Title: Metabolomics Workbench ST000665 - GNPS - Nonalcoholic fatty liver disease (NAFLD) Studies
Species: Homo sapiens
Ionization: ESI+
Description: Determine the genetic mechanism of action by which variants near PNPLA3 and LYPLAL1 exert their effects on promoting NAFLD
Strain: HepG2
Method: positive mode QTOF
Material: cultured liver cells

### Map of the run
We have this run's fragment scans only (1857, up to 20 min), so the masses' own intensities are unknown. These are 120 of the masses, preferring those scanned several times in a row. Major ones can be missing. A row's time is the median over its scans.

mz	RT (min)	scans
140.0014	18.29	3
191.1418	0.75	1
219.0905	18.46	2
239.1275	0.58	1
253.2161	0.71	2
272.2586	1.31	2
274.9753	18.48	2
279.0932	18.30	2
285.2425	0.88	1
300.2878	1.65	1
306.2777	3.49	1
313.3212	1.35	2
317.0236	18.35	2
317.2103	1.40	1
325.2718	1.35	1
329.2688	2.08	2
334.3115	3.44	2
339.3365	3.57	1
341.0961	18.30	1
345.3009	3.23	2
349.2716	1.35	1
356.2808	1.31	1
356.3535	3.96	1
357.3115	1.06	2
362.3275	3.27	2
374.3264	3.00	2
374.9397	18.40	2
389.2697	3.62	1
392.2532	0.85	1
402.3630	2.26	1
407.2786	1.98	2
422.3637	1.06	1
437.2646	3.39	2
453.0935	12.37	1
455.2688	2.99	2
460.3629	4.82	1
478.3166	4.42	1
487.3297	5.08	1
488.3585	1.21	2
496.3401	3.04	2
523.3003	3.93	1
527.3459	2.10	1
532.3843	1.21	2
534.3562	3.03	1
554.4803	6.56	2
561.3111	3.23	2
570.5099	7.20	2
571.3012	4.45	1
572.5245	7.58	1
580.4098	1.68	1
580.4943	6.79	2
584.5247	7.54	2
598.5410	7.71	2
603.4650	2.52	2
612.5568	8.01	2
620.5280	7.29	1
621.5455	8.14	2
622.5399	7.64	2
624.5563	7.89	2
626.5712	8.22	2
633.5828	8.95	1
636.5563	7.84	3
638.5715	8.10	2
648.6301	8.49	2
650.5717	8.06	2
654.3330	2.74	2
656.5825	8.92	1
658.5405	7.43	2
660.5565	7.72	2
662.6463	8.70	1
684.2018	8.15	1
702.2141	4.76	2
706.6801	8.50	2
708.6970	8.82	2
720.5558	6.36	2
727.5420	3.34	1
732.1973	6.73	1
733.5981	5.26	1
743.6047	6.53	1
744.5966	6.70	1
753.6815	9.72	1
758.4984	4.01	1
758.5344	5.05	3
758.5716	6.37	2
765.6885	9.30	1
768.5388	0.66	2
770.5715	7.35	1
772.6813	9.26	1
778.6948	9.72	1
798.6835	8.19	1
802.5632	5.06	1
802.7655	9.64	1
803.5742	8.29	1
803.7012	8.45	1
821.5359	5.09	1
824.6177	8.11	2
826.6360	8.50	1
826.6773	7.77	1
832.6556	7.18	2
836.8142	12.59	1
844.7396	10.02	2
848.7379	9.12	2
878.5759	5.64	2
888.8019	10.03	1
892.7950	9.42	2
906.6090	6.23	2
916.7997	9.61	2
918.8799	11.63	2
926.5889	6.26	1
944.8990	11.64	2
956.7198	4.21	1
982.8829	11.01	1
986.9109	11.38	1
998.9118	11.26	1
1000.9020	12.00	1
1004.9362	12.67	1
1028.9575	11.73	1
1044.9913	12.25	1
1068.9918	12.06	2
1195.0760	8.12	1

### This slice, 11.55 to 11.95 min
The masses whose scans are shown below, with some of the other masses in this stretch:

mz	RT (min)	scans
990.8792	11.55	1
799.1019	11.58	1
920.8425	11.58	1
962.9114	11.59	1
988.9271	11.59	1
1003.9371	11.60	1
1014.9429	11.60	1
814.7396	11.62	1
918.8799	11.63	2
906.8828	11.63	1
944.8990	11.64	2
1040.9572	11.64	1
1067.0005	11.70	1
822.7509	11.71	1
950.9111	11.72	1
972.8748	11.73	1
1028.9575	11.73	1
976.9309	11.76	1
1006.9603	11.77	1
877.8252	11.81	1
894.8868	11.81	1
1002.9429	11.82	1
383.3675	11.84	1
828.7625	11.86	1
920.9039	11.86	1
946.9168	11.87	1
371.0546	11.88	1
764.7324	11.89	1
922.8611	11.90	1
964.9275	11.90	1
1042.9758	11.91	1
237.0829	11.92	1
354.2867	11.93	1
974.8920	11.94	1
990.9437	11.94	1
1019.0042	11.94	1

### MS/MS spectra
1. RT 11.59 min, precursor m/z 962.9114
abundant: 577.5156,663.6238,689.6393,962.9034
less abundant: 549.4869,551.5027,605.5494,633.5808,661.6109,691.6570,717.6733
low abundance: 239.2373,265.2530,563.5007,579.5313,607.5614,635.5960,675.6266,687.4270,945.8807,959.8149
Formula only (level 4): ion C61H120NO6+; adduct uncertain.
Assigned peaks:
- 549.4869 = C35H65O4+
- 551.5027 = C35H67O4+
- 605.5494 = C39H73O4+
- 633.5808 = C41H77O4+
- 635.5960 = C41H79O4+
- 661.6109 = C43H81O4+
- 691.6570 = C45H87O4+
- 717.6733 = C47H89O4+
- 945.8807 = C61H117O6+ loss of NH3
- 962.9034 = C61H120NO6+ (precursor)

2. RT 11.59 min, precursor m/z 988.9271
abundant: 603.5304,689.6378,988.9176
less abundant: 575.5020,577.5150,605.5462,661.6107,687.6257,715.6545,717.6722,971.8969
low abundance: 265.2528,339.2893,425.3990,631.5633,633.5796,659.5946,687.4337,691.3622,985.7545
Formula only (level 4): ion C63H122NO6+; adduct uncertain.
Assigned peaks:
- 265.2528 = C18H33O+
- 575.5020 = C37H67O4+
- 631.5633 = C41H75O4+
- 633.5796 = C41H77O4+
- 659.5946 = C43H79O4+
- 661.6107 = C43H81O4+
- 687.6257 = C45H83O4+
- 717.6722 = C47H89O4+
- 971.8969 = C63H119O6+ loss of NH3
- 988.9176 = C63H122NO6+ (precursor)

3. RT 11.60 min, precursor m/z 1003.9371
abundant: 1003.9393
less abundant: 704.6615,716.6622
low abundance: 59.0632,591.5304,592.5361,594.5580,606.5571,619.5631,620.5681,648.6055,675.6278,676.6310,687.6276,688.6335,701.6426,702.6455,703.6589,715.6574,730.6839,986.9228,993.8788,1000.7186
Composition C63H123N2O6+; not identified further. Another ion of the same compound would help confirm this.
Assigned peaks:
- 591.5304 = C33H71N2O6+
- 592.5361 = C37H70NO4+
- 620.5681 = C39H74NO4+
- 676.6310 = C43H82NO4+
- 702.6455 = C45H84NO4+
- 704.6615 = C45H86NO4+
- 716.6622 = C46H86NO4+
- 1003.9393 = C63H123N2O6+ (precursor)

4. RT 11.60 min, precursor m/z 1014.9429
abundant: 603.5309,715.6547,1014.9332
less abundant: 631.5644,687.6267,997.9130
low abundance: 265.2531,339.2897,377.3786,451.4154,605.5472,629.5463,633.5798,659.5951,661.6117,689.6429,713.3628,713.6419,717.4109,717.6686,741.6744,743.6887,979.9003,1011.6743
Formula only (level 4): ion C65H124NO6+; adduct uncertain.
Assigned peaks:
- 605.5472 = C39H73O4+
- 631.5644 = C41H75O4+
- 659.5951 = C43H79O4+
- 687.6267 = C45H83O4+
- 689.6429 = C45H85O4+
- 713.6419 = C47H85O4+
- 741.6744 = C49H89O4+
- 743.6887 = C49H91O4+
- 997.9130 = C65H121O6+ loss of NH3
- 1014.9332 = C65H124NO6+ (precursor)

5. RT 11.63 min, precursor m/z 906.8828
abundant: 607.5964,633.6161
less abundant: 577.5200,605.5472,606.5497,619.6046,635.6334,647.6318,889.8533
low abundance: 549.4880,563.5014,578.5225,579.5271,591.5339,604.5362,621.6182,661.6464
Best ion formula, uncertain: C58H116NO5+.
Assigned peaks:
- 619.6046 = C41H79O3+
- 621.6182 = C41H81O3+
- 633.6161 = C42H81O3+
- 635.6334 = C42H83O3+
- 647.6318 = C43H83O3+
- 661.6464 = C44H85O3+
- 889.8533 = C58H113O5+ loss of NH3

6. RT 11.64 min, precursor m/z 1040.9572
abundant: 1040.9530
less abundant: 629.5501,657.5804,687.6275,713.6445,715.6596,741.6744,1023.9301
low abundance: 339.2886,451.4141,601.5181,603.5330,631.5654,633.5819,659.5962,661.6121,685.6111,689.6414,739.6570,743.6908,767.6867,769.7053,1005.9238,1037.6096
Likely formula C67H122O6 ([M+NH4]+, ion C67H126NO6+).
Assigned peaks:
- 603.5330 = C39H71O4+
- 629.5501 = C41H73O4+
- 631.5654 = C41H75O4+
- 657.5804 = C43H77O4+
- 659.5962 = C43H79O4+
- 685.6111 = C45H81O4+
- 687.6275 = C45H83O4+
- 689.6414 = C45H85O4+
- 713.6445 = C47H85O4+
- 715.6596 = C47H87O4+
- 739.6570 = C49H87O4+
- 741.6744 = C49H89O4+
- 743.6908 = C49H91O4+
- 769.7053 = C51H93O4+
- 1005.9238 = C67H121O5+ loss of H2O + NH3
- 1023.9301 = C67H123O6+ loss of NH3
- 1040.9530 = C67H126NO6+ (precursor)

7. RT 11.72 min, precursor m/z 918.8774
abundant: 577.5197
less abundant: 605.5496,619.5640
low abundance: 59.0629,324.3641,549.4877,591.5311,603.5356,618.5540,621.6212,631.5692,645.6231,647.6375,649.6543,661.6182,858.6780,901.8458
Best ion formula, uncertain: C59H116NO5+.
Assigned peaks:
- 324.3641 = C22H46N+
- 577.5197 = C37H69O4+
- 605.5496 = C39H73O4+
- 619.5640 = C40H75O4+

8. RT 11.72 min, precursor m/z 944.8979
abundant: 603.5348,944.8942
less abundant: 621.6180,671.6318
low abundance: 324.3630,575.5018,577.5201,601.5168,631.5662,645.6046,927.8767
Best ion formula, uncertain: C61H118NO5+.
Assigned peaks:
- 577.5201 = C37H69O4+
- 603.5348 = C39H71O4+
- 621.6180 = C41H81O3+
- 631.5662 = C41H75O4+
- 671.6318 = C45H83O3+
- 927.8767 = C61H115O5+ loss of NH3
- 944.8942 = C61H118NO5+ (precursor)

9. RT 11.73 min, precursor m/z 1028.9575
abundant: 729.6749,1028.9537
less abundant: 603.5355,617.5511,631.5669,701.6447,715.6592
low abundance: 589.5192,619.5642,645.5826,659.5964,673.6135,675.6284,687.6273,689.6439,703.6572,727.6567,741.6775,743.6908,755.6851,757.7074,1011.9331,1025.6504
Likely formula C66H122O6 ([M+NH4]+, ion C66H126NO6+).
Assigned peaks:
- 603.5355 = C39H71O4+
- 617.5511 = C40H73O4+
- 631.5669 = C41H75O4+
- 645.5826 = C42H77O4+
- 673.6135 = C44H81O4+
- 687.6273 = C45H83O4+
- 701.6447 = C46H85O4+
- 703.6572 = C46H87O4+
- 715.6592 = C47H87O4+
- 729.6749 = C48H89O4+
- 743.6908 = C49H91O4+
- 1011.9331 = C66H123O6+ loss of NH3
- 1028.9537 = C66H126NO6+ (precursor)

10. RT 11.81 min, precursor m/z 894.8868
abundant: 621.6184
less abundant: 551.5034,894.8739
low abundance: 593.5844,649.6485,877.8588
Best ion formula, uncertain: C57H116NO5+.
Assigned peaks:
- 593.5844 = C39H77O3+
- 621.6184 = C41H81O3+
- 877.8588 = C57H113O5+ loss of NH3

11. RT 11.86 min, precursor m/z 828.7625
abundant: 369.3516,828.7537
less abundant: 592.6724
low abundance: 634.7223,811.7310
Likely the lipid CE 30:5 (C57H94O2, [M+NH4]+).
Assigned peaks:
- 369.3516 = C27H45+
- 592.6724 = C41H86N+
- 828.7537 = C57H98NO2+ (precursor)

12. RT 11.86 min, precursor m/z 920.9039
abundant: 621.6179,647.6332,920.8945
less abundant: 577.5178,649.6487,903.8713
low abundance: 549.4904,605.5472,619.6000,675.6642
Best ion formula, uncertain: C59H118NO5+.
Assigned peaks:
- 619.6000 = C41H79O3+
- 621.6179 = C41H81O3+
- 647.6332 = C43H83O3+
- 649.6487 = C43H85O3+
- 903.8713 = C59H115O5+ loss of NH3
- 920.8945 = C59H118NO5+ (precursor)

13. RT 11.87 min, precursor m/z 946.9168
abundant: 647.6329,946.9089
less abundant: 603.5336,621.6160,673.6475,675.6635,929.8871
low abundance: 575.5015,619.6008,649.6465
Neutral losses: NH3 to 929.8871. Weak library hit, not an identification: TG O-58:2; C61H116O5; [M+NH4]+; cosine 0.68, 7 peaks. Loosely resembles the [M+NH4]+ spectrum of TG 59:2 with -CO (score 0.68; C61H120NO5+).

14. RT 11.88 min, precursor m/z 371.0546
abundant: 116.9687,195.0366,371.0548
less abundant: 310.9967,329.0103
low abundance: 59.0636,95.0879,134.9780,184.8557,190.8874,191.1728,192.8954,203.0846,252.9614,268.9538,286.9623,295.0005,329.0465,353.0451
Likely metal adduct ion.

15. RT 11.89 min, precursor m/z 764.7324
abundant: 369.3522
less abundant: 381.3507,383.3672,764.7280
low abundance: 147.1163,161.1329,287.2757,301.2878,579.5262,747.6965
[M+NH4]+ of C52H90O2; probably SE 28:1/24:2, CCCCCC=CCC=CCCCCCCCCCCCCCC(=O)OC1CCC2(C)C(=CCC3C2CCC2(C)C(C(C)CCC(C)C(C)C)CCC32)C1 or a near isomer.
Candidates for C52H90O2 [M+NH4]+, with the chance of each:
- SE 28:1/24:2, CCCCCC=CCC=CCCCCCCCCCCCCCC(=O)OC1CCC2(C)C(=CCC3C2CCC2(C)C(C(C)CCC(C)C(C)C)CCC32)C1, p=36%
- other, p=64%
Assigned peaks:
- 369.3522 = C27H45+
- 381.3507 = C28H45+
- 383.3672 = C28H47+
- 764.7280 = C52H94NO2+ (precursor)

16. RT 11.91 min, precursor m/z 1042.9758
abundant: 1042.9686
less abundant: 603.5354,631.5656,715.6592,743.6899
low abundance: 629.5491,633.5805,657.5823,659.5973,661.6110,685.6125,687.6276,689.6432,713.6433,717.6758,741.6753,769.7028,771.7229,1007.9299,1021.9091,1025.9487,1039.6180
Best ion formula, uncertain: C67H128NO6+.
Assigned peaks:
- 603.5354 = C39H71O4+
- 629.5491 = C41H73O4+
- 631.5656 = C41H75O4+
- 633.5805 = C41H77O4+
- 657.5823 = C43H77O4+
- 659.5973 = C43H79O4+
- 687.6276 = C45H83O4+
- 689.6432 = C45H85O4+
- 715.6592 = C47H87O4+
- 717.6758 = C47H89O4+
- 741.6753 = C49H89O4+
- 743.6899 = C49H91O4+
- 769.7028 = C51H93O4+
- 771.7229 = C51H95O4+
- 1025.9487 = C67H125O6+ loss of NH3
- 1042.9686 = C67H128NO6+ (precursor)

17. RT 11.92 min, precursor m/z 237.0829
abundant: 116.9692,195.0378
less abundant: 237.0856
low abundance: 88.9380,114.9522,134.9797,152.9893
Likely inorganic or metal-containing ion.

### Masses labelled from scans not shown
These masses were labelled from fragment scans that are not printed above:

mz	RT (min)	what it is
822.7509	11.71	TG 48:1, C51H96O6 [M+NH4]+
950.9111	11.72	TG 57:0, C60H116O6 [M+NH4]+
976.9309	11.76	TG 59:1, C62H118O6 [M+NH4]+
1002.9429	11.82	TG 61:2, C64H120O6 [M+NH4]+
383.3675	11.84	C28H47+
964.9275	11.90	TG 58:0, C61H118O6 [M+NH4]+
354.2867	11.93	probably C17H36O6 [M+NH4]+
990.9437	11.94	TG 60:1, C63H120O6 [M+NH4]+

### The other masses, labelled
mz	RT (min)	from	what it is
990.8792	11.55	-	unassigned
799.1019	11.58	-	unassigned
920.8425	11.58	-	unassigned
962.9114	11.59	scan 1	C61H120NO6+
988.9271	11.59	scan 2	C63H122NO6+
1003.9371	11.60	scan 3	probably C63H123N2O6+
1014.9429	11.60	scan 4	C65H124NO6+
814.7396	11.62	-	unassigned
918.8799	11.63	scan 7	tentatively C59H116NO5+
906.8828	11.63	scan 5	tentatively C58H116NO5+
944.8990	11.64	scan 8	tentatively C61H118NO5+
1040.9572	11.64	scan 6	probably C67H122O6 [M+NH4]+
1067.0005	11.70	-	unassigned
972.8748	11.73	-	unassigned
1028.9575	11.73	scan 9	probably C66H122O6 [M+NH4]+
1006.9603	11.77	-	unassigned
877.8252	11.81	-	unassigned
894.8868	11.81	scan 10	tentatively C57H116NO5+
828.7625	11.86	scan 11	likely CE 30:5, C57H94O2 [M+NH4]+
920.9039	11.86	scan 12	tentatively C59H118NO5+
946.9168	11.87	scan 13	unassigned
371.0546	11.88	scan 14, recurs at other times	probably a metal adduct ion (perhaps background, or a peak's tail)
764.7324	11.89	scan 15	likely SE 28:1/24:2 or an isomer, C52H90O2 [M+NH4]+
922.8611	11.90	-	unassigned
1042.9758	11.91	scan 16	tentatively C67H128NO6+
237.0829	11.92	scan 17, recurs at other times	probably an inorganic or metal-containing ion (perhaps background, or a peak's tail)
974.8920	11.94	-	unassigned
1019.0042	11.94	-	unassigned